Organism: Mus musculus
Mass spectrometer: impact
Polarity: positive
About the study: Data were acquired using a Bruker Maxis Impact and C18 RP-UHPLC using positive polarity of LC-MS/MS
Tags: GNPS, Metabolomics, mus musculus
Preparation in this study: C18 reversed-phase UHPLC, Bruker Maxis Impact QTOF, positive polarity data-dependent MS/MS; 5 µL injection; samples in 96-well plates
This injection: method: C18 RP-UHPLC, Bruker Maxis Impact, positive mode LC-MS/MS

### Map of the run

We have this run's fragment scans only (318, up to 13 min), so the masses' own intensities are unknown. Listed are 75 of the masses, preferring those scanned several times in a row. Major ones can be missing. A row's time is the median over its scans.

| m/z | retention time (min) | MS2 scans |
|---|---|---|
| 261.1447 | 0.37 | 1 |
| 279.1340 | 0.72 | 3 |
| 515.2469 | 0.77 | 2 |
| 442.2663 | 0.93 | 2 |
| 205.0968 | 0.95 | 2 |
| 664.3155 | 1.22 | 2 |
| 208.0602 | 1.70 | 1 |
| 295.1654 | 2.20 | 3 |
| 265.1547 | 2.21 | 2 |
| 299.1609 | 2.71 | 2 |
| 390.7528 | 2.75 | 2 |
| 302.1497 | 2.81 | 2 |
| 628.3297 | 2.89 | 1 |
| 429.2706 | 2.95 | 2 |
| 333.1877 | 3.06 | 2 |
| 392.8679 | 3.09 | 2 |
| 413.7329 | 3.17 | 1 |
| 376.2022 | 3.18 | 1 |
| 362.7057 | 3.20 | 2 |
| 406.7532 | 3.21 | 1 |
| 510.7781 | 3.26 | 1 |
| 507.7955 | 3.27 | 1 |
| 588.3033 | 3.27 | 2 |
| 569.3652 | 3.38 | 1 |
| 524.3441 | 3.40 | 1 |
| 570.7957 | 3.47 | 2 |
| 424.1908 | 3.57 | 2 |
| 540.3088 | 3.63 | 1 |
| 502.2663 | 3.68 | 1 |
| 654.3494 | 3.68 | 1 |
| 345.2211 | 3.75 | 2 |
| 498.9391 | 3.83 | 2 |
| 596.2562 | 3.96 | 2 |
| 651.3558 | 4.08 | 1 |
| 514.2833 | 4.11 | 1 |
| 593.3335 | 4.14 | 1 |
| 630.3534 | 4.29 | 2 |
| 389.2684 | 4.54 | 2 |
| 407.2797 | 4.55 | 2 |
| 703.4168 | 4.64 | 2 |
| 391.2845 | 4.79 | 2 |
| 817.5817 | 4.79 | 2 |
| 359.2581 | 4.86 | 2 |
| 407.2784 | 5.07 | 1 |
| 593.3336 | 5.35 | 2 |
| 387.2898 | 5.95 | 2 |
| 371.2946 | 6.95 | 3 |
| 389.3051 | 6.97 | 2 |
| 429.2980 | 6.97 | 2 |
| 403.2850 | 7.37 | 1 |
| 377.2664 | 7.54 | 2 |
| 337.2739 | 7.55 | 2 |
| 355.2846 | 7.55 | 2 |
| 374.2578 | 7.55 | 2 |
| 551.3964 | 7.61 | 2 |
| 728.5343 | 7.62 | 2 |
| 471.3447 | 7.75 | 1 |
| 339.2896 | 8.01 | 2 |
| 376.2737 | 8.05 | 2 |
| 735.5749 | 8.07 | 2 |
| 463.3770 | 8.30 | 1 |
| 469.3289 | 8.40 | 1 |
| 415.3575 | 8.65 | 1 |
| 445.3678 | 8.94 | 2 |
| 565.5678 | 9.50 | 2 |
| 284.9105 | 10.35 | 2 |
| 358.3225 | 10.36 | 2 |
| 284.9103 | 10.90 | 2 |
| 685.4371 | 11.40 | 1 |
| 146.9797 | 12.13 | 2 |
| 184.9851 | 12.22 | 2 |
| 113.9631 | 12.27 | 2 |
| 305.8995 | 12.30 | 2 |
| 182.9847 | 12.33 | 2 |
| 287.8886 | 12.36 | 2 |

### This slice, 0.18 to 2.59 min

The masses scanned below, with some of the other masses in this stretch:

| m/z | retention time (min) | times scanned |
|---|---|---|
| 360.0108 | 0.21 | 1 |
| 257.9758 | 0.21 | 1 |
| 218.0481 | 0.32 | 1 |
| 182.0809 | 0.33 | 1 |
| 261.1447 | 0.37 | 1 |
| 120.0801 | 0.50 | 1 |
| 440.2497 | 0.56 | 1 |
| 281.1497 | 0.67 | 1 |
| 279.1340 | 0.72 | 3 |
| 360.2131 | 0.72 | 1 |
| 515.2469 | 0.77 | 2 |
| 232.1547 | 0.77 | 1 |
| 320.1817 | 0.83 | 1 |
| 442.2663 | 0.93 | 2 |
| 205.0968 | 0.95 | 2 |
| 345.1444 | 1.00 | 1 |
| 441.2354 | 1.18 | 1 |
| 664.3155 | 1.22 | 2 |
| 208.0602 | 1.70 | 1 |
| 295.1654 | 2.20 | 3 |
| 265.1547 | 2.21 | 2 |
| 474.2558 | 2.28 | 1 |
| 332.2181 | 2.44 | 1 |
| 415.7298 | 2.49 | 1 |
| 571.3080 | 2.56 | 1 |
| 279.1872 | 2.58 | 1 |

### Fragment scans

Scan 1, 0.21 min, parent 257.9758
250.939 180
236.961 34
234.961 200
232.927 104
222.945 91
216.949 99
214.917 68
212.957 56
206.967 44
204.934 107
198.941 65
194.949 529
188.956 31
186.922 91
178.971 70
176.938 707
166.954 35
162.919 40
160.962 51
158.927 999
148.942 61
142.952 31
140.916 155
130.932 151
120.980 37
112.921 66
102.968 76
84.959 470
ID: Reads as inorganic or metal-containing ion. Estimated probability 0.80.

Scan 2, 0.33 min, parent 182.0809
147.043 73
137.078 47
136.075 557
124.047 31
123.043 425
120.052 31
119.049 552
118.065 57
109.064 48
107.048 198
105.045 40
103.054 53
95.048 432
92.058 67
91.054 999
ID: Neutral formula C9H11NO3 ([M+H]+); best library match Tyrosine, SMILES NC(Cc1ccc(O)cc1)C(=O)O. Belongs to Carboxylic acids and derivatives.
Peaks: 147.043: C9H7O2+ loss of H2O + NH3; 136.075: C8H10NO+ tyrosine immonium; 123.043: C7H7O2+ loss of C2H5NO; 119.049: C8H7O+ loss of CH5NO2; 118.065: C8H8N+ loss of CH2O2 + H2O; 109.064: C7H9O+ loss of C2H3NO2; 107.048: C7H7O+ hydroxybenzyl; 103.054: C8H7+ loss of CH5NO3; 95.048: C6H7O+ loss of C3H5NO2; 91.054: C7H7+ benzyl/tropylium

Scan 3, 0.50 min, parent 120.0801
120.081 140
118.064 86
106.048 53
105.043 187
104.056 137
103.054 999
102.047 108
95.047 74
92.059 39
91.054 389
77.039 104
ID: Composition C8H10N+; not identified further. Estimated probability 1.00.
Peaks: 120.081: precursor; 103.054: C8H7+ loss of NH3; 102.047: C8H6+•; 91.054: C7H7+ loss of CH3N; 77.039: C6H5+ loss of C2H5N

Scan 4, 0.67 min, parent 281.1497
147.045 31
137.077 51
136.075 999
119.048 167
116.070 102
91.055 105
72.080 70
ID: Level 2: Tyrosyl-Valine | C14H20N2O4 | [M+H]+ | CC(C)C(NC(=O)C(N)Cc1ccc(O)cc1)C(=O)O. (Organic acids and derivatives > Carboxylic acids and derivatives).
Peaks: 136.075: C8H10NO+ tyrosine immonium; 119.048: C8H7O+; 116.070: C5H10NO2+; 72.080: C4H10N+ valine immonium

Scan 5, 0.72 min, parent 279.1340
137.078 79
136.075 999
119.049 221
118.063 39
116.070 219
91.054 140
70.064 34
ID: Neutral formula C14H18N2O4 ([M+H]+); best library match tyrosyl-proline, SMILES NC(Cc1ccc(O)cc1)C(=O)N1CCCC1C(=O)O. A positional isomer or stereoisomer could give the same spectrum. (Organic acids and derivatives / Carboxylic acids and derivatives).
Peaks: 136.075: C8H10NO+ tyrosine immonium; 119.049: C8H7O+; 116.070: C5H10NO2+; 91.054: C7H7+ benzyl/tropylium; 70.064: C4H8N+ pyrrolinium (proline/pyrrolidine immonium)

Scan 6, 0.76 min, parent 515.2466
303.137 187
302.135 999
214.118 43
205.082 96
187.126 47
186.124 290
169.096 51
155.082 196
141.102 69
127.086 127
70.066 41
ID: C21H35N6O9+; most likely C21H34N6O9 as [M+H]+. No structure assigned. Estimated probability 1.00. Likely class: Carboxylic acids and derivatives.
Peaks: 214.118: C9H16N3O3+; 205.082: C8H9N6O+; 169.096: C8H13N2O2+; 155.082: C7H11N2O2+; 141.102: C7H13N2O+; 127.086: C6H11N2O+; 70.066: C4H8N+
Structure candidates for C21H34N6O9 [M+H]+, most likely first: CC(C)C(NC(=O)C(N)CC(N)=O)C(=O)N1CCCC1C(=O)NCC(=O)NC(CCC(=O)O)C(=O)O (in silico) (0.21); other (0.79)

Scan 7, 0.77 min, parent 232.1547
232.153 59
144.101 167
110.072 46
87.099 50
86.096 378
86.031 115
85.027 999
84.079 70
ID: Composition C11H22NO4+; not identified further. Estimated probability 1.00. Likely class: Fatty Acyls.
Peaks: 232.153: precursor; 144.101: C7H14NO2+ loss of C4H8O2; 86.096: C5H12N+; 85.027: C4H5O2+

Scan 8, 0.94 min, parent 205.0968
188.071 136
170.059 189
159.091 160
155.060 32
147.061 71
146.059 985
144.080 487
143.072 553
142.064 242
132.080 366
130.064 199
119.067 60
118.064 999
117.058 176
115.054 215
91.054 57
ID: [M+H]+, C11H12N2O2, NC(Cc1c[nH]c2ccccc12)C(=O)O, Tryptophan [level 2]. Class: Indoles and derivatives.
Peaks: 170.059: C11H8NO+ loss of H2O + NH3; 159.091: C10H11N2+ tryptophan immonium; 146.059: C9H8NO+ loss of C2H5NO; 144.080: C10H10N+ loss of CH3NO2; 143.072: C10H9N+•; 142.064: C10H8N+ loss of CH5NO2; 132.080: C9H10N+ loss of C2H3NO2; 130.064: C9H8N+ indolylmethyl (quinolinium); 118.064: C8H8N+ loss of C3H5NO2; 115.054: C9H7+ loss of C2H6N2O2; 91.054: C7H7+

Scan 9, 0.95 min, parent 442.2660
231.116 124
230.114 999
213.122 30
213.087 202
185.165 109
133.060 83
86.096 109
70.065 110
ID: C20H36N5O6+; most likely C20H35N5O6 as [M+H]+. No structure assigned. Estimated probability 0.98.
Peaks: 133.060: C4H9N2O3+; 86.096: C5H12N+; 70.065: C4H8N+
Structure candidates for C20H35N5O6 [M+H]+, most likely first: CCC(C)C(N)C(=O)NC(C(=O)N1CCCC1C(=O)NC(CC(N)=O)C(=O)O)C(C)C (in silico) (0.10); CC(C)CC(N)C(=O)NC(C(=O)N1CCCC1C(=O)NC(CC(N)=O)C(=O)O)C(C)C (in silico) (0.07); other (0.83)

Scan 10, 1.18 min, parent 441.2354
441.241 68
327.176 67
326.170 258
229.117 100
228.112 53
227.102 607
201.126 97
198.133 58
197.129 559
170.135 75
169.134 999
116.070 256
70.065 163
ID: C20H33N4O7+; most likely C20H32N4O7 as [M+H]+. No structure assigned. Estimated probability 0.98. Likely class: Polypeptides.
Peaks: 326.170: C15H24N3O5+; 229.117: C10H17N2O4+; 228.112: C13H14N3O+; 227.102: C10H15N2O4+; 201.126: C14H17O+; 169.134: C9H17N2O+; 116.070: C5H10NO2+; 70.065: C4H8N+
Structure candidates for C20H32N4O7 [M+H]+, most likely first: CC(C)C(NC(=O)C1CCCN1)C(=O)NC(CCC(=O)O)C(=O)N1CCCC1C(=O)O (in silico) (0.22); other (0.78)

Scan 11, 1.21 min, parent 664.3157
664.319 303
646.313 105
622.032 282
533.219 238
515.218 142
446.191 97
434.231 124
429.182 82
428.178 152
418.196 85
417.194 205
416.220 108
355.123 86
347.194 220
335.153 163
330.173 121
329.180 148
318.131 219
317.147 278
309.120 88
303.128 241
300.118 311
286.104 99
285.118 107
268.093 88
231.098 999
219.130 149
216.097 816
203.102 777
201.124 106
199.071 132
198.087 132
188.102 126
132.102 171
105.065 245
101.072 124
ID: C26H46N7O13+; most likely C26H45N7O13 as [M+H]+. No structure assigned. Estimated probability 0.92. Likely class: Carboxylic acids and derivatives.
Peaks: 664.319: precursor; 515.218: C18H35N4O13+; 434.231: C15H36N3O11+; 429.182: C14H29N4O11+; 428.178: C19H28N2O9+•; 347.194: C19H27N2O4+; 286.104: C12H12N7O2+; 285.118: C11H17N4O5+; 268.093: C12H10N7O+; 231.098: C10H11N6O+; 216.097: C8H14N3O4+; 203.102: C8H15N2O4+; 198.087: C8H12N3O3+; 188.102: C7H14N3O3+; 132.102: C6H14NO2+; 105.065: C3H9N2O2+
Structure candidates for C26H45N7O13 [M+H]+, most likely first: CC(C)CC(NC(=O)C(CO)NC(=O)C(CCC(N)=O)NC(=O)C(CO)NC(=O)C(CCC(=O)O)NC(=O)C(N)C(C)O)C(=O)O (in silico) (0.13); other (0.87)

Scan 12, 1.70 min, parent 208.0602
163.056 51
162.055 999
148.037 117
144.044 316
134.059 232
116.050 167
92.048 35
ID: C10H10NO4+; most likely C10H9NO4 as [M+H]+. No structure assigned. Estimated probability 1.00. Likely class: Indoles and derivatives.
Peaks: 162.055: C9H8NO2+ loss of CH2O2; 144.044: C9H6NO+ loss of CH2O2 + H2O; 134.059: C8H8NO+ loss of C2H2O3; 116.050: C8H6N+ loss of C2H4O4
Structure candidates for C10H9NO4 [M+H]+, most likely first: 2-(7-hydroxy-2-oxo-1,3-dihydroindol-3-yl)acetic acid, O=C(O)CC1C(=O)Nc2c(O)cccc21 (0.14); 2-(6-hydroxy-2-oxo-1,3-dihydroindol-3-yl)acetic acid, O=C(O)CC1C(=O)Nc2cc(O)ccc21 (0.05); 2-(5-hydroxy-2-oxo-1,3-dihydroindol-3-yl)acetic acid, O=C(O)CC1C(=O)Nc2ccc(O)cc21 (in silico) (0.03); other (0.78)

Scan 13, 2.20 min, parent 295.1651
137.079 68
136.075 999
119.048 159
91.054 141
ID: [M+H]+ of C15H22N2O4: H-Tyr-Leu-OH, CC(C)CC(NC(=O)C(N)Cc1ccc(O)cc1)C(=O)O, or an isomer much like it. Estimated probability 0.95. Likely class: Carboxylic acids and derivatives.
Peaks: 136.075: C8H10NO+; 119.048: C8H7O+; 91.054: C7H7+
Structure candidates for C15H22N2O4 [M+H]+, most likely first: H-Tyr-Leu-OH, CC(C)CC(NC(=O)C(N)Cc1ccc(O)cc1)C(=O)O (0.41); H-Tyr-Ile-OH, CCC(C)C(NC(=O)C(N)Cc1ccc(O)cc1)C(=O)O (0.09); other (0.50)

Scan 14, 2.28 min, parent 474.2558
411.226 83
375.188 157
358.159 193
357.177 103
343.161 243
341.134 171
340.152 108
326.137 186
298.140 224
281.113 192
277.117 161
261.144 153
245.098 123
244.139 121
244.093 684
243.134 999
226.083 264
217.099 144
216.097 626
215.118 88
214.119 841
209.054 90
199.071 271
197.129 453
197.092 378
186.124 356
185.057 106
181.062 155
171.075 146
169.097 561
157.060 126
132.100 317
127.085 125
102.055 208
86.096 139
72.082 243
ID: C20H36N5O8+; most likely C20H35N5O8 as [M+H]+. No structure assigned. Estimated probability 0.98.
Peaks: 358.159: C15H24N3O7+; 341.134: C15H21N2O7+; 340.152: C18H20N4O3+•; 298.140: C15H22O6+•; 281.113: C13H17N2O5+; 261.144: C11H21N2O5+; 244.093: C9H14N3O5+; 243.134: C11H19N2O4+; 226.083: C11H14O5+•; 216.097: C8H14N3O4+; 199.071: C8H11N2O4+; 197.092: C9H13N2O3+; 185.057: C10H7N3O+•; 181.062: C11H7N3+•; 171.075: C7H11N2O3+; 169.097: C8H13N2O2+; 157.060: C6H9N2O3+; 127.085: C6H11N2O+; 102.055: C4H8NO2+; 86.096: C5H12N+
Structure candidates for C20H35N5O8 [M+H]+, most likely first: CC(C)CC(NC(=O)C(CCC(=O)O)NC(=O)C(CC(N)=O)NC(=O)C(N)C(C)C)C(=O)O (in silico) (0.11); CCC(C)C(NC(=O)C(CCC(=O)O)NC(=O)C(CC(N)=O)NC(=O)C(N)C(C)C)C(=O)O (in silico) (0.04); other (0.85)

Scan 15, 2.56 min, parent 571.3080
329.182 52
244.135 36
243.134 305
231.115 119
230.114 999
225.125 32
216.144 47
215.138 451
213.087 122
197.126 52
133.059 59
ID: C25H43N6O9+; most likely C25H42N6O9 as [M+H]+. No structure assigned. Estimated probability 0.99. Likely class: Polypeptides.
Peaks: 215.138: C10H19N2O3+
Structure candidates for C25H42N6O9 [M+H]+, most likely first: CCC(C)C(NC(=O)C(N)CCC(=O)O)C(=O)NC(C(=O)N1CCCC1C(=O)NC(CC(N)=O)C(=O)O)C(C)C (0.49); other (0.51)

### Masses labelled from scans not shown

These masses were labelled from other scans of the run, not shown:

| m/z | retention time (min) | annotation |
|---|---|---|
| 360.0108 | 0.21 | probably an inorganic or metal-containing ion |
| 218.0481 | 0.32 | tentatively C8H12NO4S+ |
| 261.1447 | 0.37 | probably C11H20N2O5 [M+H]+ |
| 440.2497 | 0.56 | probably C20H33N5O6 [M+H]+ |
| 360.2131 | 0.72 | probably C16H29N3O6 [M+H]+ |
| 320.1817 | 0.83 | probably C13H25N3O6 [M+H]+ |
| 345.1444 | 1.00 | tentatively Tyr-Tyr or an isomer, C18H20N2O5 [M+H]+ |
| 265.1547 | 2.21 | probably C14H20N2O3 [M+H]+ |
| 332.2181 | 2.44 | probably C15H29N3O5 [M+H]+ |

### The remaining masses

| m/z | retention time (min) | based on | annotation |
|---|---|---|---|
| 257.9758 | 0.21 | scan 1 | probably an inorganic or metal-containing ion |
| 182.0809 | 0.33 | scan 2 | putatively Tyrosine, C9H11NO3 [M+H]+ |
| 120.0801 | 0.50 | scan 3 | C8H10N+ |
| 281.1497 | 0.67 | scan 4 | putatively Tyrosyl-Valine, C14H20N2O4 [M+H]+ |
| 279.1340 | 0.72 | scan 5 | putatively tyrosyl-proline, C14H18N2O4 [M+H]+ |
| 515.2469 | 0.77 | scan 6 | probably C21H34N6O9 [M+H]+ |
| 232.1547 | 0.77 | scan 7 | C11H22NO4+ |
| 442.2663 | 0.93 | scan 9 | probably C20H35N5O6 [M+H]+ |
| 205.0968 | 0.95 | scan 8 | putatively Tryptophan, C11H12N2O2 [M+H]+ |
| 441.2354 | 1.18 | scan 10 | probably C20H32N4O7 [M+H]+ |
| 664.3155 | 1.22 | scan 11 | probably C26H45N7O13 [M+H]+ |
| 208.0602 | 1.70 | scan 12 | probably C10H9NO4 [M+H]+ |
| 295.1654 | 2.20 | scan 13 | H-Tyr-Leu-OH or an isomer, C15H22N2O4 [M+H]+ |
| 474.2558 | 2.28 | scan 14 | probably C20H35N5O8 [M+H]+ |
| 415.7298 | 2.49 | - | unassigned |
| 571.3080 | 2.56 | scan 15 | probably C25H42N6O9 [M+H]+ |
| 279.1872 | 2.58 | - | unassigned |